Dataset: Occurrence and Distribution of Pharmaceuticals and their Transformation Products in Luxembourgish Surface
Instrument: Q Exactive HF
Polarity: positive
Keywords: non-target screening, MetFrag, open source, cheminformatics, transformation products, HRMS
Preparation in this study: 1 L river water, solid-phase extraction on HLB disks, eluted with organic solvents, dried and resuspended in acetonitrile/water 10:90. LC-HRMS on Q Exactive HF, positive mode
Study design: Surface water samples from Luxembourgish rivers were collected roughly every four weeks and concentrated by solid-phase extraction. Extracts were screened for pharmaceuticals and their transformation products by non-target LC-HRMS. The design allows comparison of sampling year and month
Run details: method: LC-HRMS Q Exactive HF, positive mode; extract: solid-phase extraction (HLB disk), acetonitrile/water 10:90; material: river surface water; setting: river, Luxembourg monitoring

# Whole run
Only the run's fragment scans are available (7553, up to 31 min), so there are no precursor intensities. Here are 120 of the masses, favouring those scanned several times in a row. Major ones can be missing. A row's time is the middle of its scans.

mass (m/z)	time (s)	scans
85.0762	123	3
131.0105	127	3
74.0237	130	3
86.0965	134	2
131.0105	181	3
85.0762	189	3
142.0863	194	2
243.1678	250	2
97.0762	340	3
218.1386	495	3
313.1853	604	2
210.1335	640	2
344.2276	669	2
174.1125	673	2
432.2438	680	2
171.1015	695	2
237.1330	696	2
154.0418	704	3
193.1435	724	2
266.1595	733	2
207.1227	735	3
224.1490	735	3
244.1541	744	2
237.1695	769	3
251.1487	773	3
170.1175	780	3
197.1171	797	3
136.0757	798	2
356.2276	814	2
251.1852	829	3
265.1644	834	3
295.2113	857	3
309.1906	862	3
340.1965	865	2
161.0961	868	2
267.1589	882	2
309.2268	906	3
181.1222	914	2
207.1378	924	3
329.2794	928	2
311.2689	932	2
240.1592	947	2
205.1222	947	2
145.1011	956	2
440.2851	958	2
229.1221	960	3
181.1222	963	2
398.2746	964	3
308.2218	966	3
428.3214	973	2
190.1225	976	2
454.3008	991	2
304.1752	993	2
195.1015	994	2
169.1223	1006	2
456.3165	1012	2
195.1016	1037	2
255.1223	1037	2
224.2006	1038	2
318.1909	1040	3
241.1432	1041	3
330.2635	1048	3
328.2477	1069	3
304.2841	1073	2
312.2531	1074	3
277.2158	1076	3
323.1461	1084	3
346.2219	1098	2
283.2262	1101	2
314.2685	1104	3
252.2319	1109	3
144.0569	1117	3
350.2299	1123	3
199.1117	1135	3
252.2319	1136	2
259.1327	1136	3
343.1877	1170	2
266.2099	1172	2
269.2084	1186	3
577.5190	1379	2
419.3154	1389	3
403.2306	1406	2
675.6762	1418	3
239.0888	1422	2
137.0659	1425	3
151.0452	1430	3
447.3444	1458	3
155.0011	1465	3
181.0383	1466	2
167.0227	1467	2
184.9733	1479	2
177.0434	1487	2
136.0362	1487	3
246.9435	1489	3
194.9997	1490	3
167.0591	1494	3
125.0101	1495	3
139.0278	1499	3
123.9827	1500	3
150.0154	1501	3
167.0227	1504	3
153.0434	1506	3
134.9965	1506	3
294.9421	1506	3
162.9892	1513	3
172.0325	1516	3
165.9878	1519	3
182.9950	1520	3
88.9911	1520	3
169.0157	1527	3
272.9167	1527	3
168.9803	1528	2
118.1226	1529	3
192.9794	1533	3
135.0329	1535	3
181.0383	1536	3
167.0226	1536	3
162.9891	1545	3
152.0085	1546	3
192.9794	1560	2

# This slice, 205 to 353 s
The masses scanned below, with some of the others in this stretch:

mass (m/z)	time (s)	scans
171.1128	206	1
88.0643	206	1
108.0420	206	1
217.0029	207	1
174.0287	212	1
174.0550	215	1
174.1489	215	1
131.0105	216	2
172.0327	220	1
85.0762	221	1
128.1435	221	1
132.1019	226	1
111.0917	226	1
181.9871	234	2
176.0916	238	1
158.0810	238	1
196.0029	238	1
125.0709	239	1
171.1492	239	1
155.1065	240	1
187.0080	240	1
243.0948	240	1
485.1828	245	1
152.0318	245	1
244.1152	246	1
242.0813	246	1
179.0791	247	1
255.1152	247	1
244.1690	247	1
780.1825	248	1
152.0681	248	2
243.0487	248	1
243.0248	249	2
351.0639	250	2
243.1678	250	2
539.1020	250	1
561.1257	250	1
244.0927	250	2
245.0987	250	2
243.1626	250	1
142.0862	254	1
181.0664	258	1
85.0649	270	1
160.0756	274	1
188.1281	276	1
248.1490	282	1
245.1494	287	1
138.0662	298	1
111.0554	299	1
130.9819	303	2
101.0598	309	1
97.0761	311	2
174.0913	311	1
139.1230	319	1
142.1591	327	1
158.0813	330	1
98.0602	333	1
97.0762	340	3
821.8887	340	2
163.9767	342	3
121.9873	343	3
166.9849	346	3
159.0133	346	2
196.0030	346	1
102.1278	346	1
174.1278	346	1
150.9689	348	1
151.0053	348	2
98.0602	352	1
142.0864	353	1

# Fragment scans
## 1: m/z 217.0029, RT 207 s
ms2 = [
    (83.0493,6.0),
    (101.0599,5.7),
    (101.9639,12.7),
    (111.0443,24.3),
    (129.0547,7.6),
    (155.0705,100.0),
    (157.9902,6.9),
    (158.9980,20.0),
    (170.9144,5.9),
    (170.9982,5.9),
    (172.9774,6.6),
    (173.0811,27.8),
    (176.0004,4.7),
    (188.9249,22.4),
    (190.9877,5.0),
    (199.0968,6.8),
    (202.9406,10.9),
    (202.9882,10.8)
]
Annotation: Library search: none. Formula: undetermined.

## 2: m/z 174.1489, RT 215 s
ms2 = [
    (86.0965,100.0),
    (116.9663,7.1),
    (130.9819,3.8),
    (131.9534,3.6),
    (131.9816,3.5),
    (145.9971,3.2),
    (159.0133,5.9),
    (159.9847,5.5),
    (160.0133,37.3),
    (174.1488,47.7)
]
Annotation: Ion C9H20NO2+, likely [M+H]+ of C9H19NO2; structure open. Confidence 0.93.

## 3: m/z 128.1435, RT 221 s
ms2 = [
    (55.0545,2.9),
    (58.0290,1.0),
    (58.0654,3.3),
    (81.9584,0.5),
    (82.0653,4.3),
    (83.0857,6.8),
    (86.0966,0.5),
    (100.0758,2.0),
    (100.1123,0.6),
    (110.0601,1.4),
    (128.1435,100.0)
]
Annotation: Ion C8H18N+, likely [M+H]+ of C8H17N; structure open. Confidence 0.93. Likely class: Organonitrogen compounds.

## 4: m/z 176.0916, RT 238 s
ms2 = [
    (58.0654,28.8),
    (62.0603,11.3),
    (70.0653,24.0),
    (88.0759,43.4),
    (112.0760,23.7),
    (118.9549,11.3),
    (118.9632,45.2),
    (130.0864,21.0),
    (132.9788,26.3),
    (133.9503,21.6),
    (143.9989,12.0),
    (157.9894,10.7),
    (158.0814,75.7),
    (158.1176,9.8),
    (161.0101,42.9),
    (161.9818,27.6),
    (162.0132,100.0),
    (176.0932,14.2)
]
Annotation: Ion C7H14NO4+, likely [M+H]+ of C7H13NO4; structure open.

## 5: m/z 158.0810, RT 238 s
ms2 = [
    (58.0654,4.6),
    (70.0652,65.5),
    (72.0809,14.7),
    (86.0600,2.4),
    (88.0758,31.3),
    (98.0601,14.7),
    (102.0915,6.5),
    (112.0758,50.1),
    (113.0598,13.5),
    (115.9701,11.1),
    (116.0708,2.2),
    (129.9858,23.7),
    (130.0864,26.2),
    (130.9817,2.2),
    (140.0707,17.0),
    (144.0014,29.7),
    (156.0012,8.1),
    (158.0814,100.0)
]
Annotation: Appears at about the same time as scan 4, and the two masses fit one molecule, C7H13NO4, as [M+H]+ there and [M+H-H2O]+ here. That would make the ion C7H12NO3+.

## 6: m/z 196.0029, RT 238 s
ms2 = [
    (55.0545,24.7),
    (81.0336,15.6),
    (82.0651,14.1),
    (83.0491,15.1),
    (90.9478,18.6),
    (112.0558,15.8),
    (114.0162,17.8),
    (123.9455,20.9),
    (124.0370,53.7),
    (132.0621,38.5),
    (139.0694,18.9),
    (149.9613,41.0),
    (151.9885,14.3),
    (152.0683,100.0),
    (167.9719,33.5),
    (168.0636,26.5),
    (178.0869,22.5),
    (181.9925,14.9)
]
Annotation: Probably not a sample metabolite as such: iron adduct ion, FeC4H12O5+. This scan alone may not settle the call. Confidence 0.95.

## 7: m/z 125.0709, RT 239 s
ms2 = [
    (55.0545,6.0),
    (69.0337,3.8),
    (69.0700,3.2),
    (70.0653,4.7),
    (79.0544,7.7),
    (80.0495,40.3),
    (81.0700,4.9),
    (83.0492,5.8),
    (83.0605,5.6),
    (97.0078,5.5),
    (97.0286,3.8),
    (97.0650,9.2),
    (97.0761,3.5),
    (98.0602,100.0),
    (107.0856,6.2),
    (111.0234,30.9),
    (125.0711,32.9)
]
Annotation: Ion C6H9N2O+, likely [M+H]+ of C6H8N2O; structure open. Confidence 0.76.

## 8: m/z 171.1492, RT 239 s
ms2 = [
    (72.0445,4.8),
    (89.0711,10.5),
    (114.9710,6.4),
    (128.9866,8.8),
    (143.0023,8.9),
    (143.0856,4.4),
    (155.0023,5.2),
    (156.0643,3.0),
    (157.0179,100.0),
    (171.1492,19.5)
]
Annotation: Best ion formula, uncertain: C9H19N2O+. Some main peaks are unassigned, so the spectrum may be mixed.

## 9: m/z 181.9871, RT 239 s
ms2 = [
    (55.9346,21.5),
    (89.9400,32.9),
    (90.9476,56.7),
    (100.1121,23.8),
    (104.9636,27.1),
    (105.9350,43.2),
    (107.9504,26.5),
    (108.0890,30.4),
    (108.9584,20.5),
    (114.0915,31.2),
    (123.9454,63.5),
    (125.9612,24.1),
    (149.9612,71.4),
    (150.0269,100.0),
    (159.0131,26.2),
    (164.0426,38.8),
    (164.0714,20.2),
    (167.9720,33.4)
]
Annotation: Likely inorganic or metal-containing ion. Confidence 0.80.

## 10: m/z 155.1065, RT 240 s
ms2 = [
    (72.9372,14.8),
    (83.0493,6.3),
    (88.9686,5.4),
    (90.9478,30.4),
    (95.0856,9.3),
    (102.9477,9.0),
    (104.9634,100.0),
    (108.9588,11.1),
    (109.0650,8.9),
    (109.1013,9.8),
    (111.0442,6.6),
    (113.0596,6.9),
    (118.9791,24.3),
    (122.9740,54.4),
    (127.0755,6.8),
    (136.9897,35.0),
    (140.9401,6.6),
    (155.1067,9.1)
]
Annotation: Ion C9H15O2+, likely [M+H]+ of C9H14O2; structure open. Some main peaks are unassigned, so the spectrum may be mixed.

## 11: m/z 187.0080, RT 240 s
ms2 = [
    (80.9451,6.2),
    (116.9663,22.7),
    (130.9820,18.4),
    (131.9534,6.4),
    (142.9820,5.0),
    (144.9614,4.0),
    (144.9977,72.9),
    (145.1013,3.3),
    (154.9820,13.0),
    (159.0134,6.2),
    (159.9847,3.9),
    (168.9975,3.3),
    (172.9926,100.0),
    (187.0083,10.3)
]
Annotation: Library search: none. Formula: undetermined. Neutral losses: CH4O to 154.9820, C2H2O to 144.9977.

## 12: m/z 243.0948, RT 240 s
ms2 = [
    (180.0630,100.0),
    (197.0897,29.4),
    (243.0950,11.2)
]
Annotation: [M+H]+ of C8H13F3N2O3; best candidate, uncertain: N(6)-trifluoroacetyl-lysine, NC(CCCCNC(=O)C(F)(F)F)C(=O)O. Confidence 0.64.
Possible structures for C8H13F3N2O3 [M+H]+ (probability):
N(6)-trifluoroacetyl-lysine, NC(CCCCNC(=O)C(F)(F)F)C(=O)O, p=64%
other, p=36%

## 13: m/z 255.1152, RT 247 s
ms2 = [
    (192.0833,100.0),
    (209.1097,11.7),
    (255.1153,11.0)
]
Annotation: Ion C9H17F2N2O4+, likely [M+H]+ of C9H16F2N2O4; structure open. Confidence 0.96.
Possible structures for C9H16F2N2O4 [M+H]+ (probability):
NC(CCCCNCC(F)(F)C(=O)O)C(=O)O (in silico), p=12%
NC(CCCCC(N)(C(=O)O)C(F)F)C(=O)O (in silico), p=4%
other, p=84%

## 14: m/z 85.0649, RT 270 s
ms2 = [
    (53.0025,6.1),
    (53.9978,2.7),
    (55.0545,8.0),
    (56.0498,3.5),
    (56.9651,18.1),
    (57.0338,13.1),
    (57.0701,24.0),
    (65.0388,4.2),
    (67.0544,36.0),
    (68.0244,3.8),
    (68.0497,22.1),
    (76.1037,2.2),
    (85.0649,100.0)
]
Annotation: Ion C5H9O+, likely [M+H]+ of C5H8O; structure open. Confidence 0.94.
Possible structures for C5H8O [M+H]+ (probability):
Cyclopentanone, O=C1CCCC1, p=24%
other, p=76%

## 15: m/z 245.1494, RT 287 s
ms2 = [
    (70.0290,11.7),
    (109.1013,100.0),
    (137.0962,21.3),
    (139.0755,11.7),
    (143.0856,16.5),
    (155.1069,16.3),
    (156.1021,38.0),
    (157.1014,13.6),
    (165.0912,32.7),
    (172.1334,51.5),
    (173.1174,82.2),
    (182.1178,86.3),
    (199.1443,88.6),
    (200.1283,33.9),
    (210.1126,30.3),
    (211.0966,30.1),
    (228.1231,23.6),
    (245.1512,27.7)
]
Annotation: Ion C11H21N2O4+, likely [M+H]+ of C11H20N2O4; structure open. Confidence 0.98. Likely class: Carboxylic acids and derivatives.

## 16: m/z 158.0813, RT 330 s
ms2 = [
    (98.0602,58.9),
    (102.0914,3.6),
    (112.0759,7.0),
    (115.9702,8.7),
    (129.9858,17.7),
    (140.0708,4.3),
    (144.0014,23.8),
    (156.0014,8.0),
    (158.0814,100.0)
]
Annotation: Ion C7H12NO3+, likely [M+H]+ of C7H11NO3; structure open. Confidence 0.83.

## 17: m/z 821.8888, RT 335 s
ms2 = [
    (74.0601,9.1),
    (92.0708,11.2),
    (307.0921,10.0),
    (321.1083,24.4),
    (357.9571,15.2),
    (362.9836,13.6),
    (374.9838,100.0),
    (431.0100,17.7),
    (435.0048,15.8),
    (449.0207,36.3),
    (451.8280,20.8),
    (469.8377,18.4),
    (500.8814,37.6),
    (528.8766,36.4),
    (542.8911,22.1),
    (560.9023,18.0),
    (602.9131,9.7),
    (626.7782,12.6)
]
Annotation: The ion is C30H19Br2ClF3N3NaO6S+. Confidence 1.00.

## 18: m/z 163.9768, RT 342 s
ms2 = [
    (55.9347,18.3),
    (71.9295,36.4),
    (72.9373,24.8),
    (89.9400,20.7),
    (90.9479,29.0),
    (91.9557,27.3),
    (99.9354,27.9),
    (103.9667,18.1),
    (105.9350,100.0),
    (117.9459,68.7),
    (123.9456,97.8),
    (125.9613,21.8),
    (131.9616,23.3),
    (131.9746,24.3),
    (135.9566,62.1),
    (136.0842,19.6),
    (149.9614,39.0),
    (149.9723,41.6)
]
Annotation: Likely inorganic or metal-containing ion. Confidence 0.80.

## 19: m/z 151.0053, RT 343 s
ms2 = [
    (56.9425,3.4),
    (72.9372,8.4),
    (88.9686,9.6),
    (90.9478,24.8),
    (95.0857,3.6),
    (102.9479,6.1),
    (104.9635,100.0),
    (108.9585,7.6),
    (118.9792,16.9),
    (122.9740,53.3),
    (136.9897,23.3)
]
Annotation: Likely inorganic or metal-containing ion. Confidence 0.80.

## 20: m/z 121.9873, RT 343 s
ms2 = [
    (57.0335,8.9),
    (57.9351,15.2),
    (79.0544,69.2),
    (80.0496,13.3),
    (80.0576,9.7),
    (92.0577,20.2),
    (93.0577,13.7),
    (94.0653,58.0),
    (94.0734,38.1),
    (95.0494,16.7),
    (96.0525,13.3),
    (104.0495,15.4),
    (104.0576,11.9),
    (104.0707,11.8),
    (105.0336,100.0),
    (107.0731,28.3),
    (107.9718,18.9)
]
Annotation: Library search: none. Formula: undetermined.

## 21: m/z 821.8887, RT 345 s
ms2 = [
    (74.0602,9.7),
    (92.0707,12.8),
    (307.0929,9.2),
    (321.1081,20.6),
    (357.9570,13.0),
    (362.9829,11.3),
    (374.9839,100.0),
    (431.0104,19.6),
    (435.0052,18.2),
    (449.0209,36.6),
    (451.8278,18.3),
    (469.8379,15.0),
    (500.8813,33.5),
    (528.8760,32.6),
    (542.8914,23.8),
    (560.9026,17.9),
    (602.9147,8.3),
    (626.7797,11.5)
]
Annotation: Best ion formula, uncertain: C30H19Br2ClF3N3NaO6S+. This scan alone may not settle the call. Confidence 0.89.

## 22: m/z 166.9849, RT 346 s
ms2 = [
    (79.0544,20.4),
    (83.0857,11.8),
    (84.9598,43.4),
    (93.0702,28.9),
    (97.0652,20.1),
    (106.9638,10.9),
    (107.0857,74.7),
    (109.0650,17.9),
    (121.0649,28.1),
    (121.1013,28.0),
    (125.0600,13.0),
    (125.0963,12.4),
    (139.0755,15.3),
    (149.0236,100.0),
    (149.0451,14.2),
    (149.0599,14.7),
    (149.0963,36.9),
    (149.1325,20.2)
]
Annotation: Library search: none. Formula: undetermined. Neutral losses: C2H4O2 to 106.9638.

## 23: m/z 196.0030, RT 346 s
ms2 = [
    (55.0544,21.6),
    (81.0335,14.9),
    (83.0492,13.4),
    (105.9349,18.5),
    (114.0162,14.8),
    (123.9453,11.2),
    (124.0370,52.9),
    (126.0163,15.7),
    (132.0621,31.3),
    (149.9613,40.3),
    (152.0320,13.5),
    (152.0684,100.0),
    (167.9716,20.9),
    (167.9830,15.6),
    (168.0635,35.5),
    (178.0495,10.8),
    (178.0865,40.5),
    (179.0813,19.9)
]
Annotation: Probably not a sample metabolite as such: iron adduct ion, FeC4H12O5+. This scan alone may not settle the call. Confidence 0.95.

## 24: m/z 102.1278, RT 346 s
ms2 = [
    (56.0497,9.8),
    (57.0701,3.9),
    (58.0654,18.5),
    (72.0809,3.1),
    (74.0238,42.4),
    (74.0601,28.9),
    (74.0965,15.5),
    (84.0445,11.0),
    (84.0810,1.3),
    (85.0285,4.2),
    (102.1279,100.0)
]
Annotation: Ion C6H16N+, likely [M+H]+ of C6H15N; structure open.

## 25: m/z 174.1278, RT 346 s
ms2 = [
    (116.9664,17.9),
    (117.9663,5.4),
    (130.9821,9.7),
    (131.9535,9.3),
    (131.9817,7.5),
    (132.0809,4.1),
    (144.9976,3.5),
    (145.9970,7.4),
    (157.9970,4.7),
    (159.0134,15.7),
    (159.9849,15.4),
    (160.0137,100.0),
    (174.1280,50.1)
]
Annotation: Best ion formula, uncertain: C12H16N+. Another ion of the same compound would help confirm this. Some main peaks are unassigned, so the spectrum may be mixed.

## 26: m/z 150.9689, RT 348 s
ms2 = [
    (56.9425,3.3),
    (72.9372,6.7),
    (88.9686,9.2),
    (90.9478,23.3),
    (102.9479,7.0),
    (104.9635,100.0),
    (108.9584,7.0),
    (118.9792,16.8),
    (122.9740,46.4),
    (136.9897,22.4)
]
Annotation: Likely inorganic or metal-containing ion. Confidence 0.80.

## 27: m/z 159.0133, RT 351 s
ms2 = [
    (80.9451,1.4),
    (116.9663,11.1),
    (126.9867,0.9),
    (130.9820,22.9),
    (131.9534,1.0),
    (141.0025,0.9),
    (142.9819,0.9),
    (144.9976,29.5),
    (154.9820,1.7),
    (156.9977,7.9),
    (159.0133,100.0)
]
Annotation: Likely inorganic or metal-containing ion. This scan alone may not settle the call. Confidence 0.78.

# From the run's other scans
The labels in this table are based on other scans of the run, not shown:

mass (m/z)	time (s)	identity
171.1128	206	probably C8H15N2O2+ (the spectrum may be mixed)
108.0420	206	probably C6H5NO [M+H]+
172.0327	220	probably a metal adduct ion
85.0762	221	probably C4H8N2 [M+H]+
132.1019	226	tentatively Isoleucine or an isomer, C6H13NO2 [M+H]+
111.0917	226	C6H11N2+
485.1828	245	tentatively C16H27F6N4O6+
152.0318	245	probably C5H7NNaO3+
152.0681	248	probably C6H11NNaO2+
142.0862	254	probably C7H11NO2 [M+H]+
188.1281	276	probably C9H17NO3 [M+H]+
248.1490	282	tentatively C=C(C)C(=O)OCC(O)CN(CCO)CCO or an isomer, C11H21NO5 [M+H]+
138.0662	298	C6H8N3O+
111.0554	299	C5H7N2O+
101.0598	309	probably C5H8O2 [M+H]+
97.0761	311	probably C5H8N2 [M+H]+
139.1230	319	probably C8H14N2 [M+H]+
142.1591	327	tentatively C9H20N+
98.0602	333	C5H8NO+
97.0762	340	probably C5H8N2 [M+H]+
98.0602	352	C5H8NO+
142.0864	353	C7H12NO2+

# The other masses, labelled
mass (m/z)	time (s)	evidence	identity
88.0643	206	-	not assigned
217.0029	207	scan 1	not assigned
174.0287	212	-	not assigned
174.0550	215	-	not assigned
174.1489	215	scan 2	probably C9H19NO2 [M+H]+
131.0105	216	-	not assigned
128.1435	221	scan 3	probably C8H17N [M+H]+
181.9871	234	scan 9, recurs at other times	probably an inorganic or metal-containing ion (perhaps background, or a peak's tail)
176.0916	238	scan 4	probably C7H13NO4 [M+H]+
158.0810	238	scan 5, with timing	probably [M+H-H2O]+ of the molecule that gives 176.0916 (C7H13NO4)
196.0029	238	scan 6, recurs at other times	probably an iron adduct ion (perhaps background, or a peak's tail)
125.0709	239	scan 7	probably C6H8N2O [M+H]+
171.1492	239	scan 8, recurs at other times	tentatively C9H19N2O+ (the spectrum may be mixed) (perhaps background, or a peak's tail)
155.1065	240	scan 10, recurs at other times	probably C9H14O2 [M+H]+ (the spectrum may be mixed) (perhaps background, or a peak's tail)
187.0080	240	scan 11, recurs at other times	not assigned (perhaps background, or a peak's tail)
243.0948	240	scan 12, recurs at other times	tentatively N(6)-trifluoroacetyl-lysine, C8H13F3N2O3 [M+H]+ (perhaps background, or a peak's tail)
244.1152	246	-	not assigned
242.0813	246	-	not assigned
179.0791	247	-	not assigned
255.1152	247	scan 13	probably C9H16F2N2O4 [M+H]+
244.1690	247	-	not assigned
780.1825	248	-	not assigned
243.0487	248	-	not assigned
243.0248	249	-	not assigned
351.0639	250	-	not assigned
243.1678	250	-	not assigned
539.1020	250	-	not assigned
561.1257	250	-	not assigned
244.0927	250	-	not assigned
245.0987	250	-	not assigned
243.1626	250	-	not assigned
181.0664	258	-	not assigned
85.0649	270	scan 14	probably C5H8O [M+H]+
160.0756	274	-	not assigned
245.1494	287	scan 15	probably C11H20N2O4 [M+H]+
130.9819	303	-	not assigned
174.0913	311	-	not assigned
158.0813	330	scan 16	probably C7H11NO3 [M+H]+
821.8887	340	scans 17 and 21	C30H19Br2ClF3N3NaO6S+
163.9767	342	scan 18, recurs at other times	probably an inorganic or metal-containing ion (perhaps background, or a peak's tail)
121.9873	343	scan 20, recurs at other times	not assigned (perhaps background, or a peak's tail)
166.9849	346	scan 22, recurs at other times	not assigned (perhaps background, or a peak's tail)
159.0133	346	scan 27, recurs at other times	probably an inorganic or metal-containing ion (perhaps background, or a peak's tail)
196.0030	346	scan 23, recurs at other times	probably an iron adduct ion (perhaps background, or a peak's tail)
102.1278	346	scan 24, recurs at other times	probably C6H15N [M+H]+ (perhaps background, or a peak's tail)
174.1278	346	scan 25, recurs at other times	tentatively C12H16N+ (the spectrum may be mixed) (perhaps background, or a peak's tail)
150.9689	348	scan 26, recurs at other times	probably an inorganic or metal-containing ion (perhaps background, or a peak's tail)
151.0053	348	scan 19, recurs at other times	probably an inorganic or metal-containing ion (perhaps background, or a peak's tail)

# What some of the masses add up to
- At 238 s, 2 masses probably come from one molecule, C7H13NO4: 176.0916 [M+H]+ and 158.0810 [M+H-H2O]+.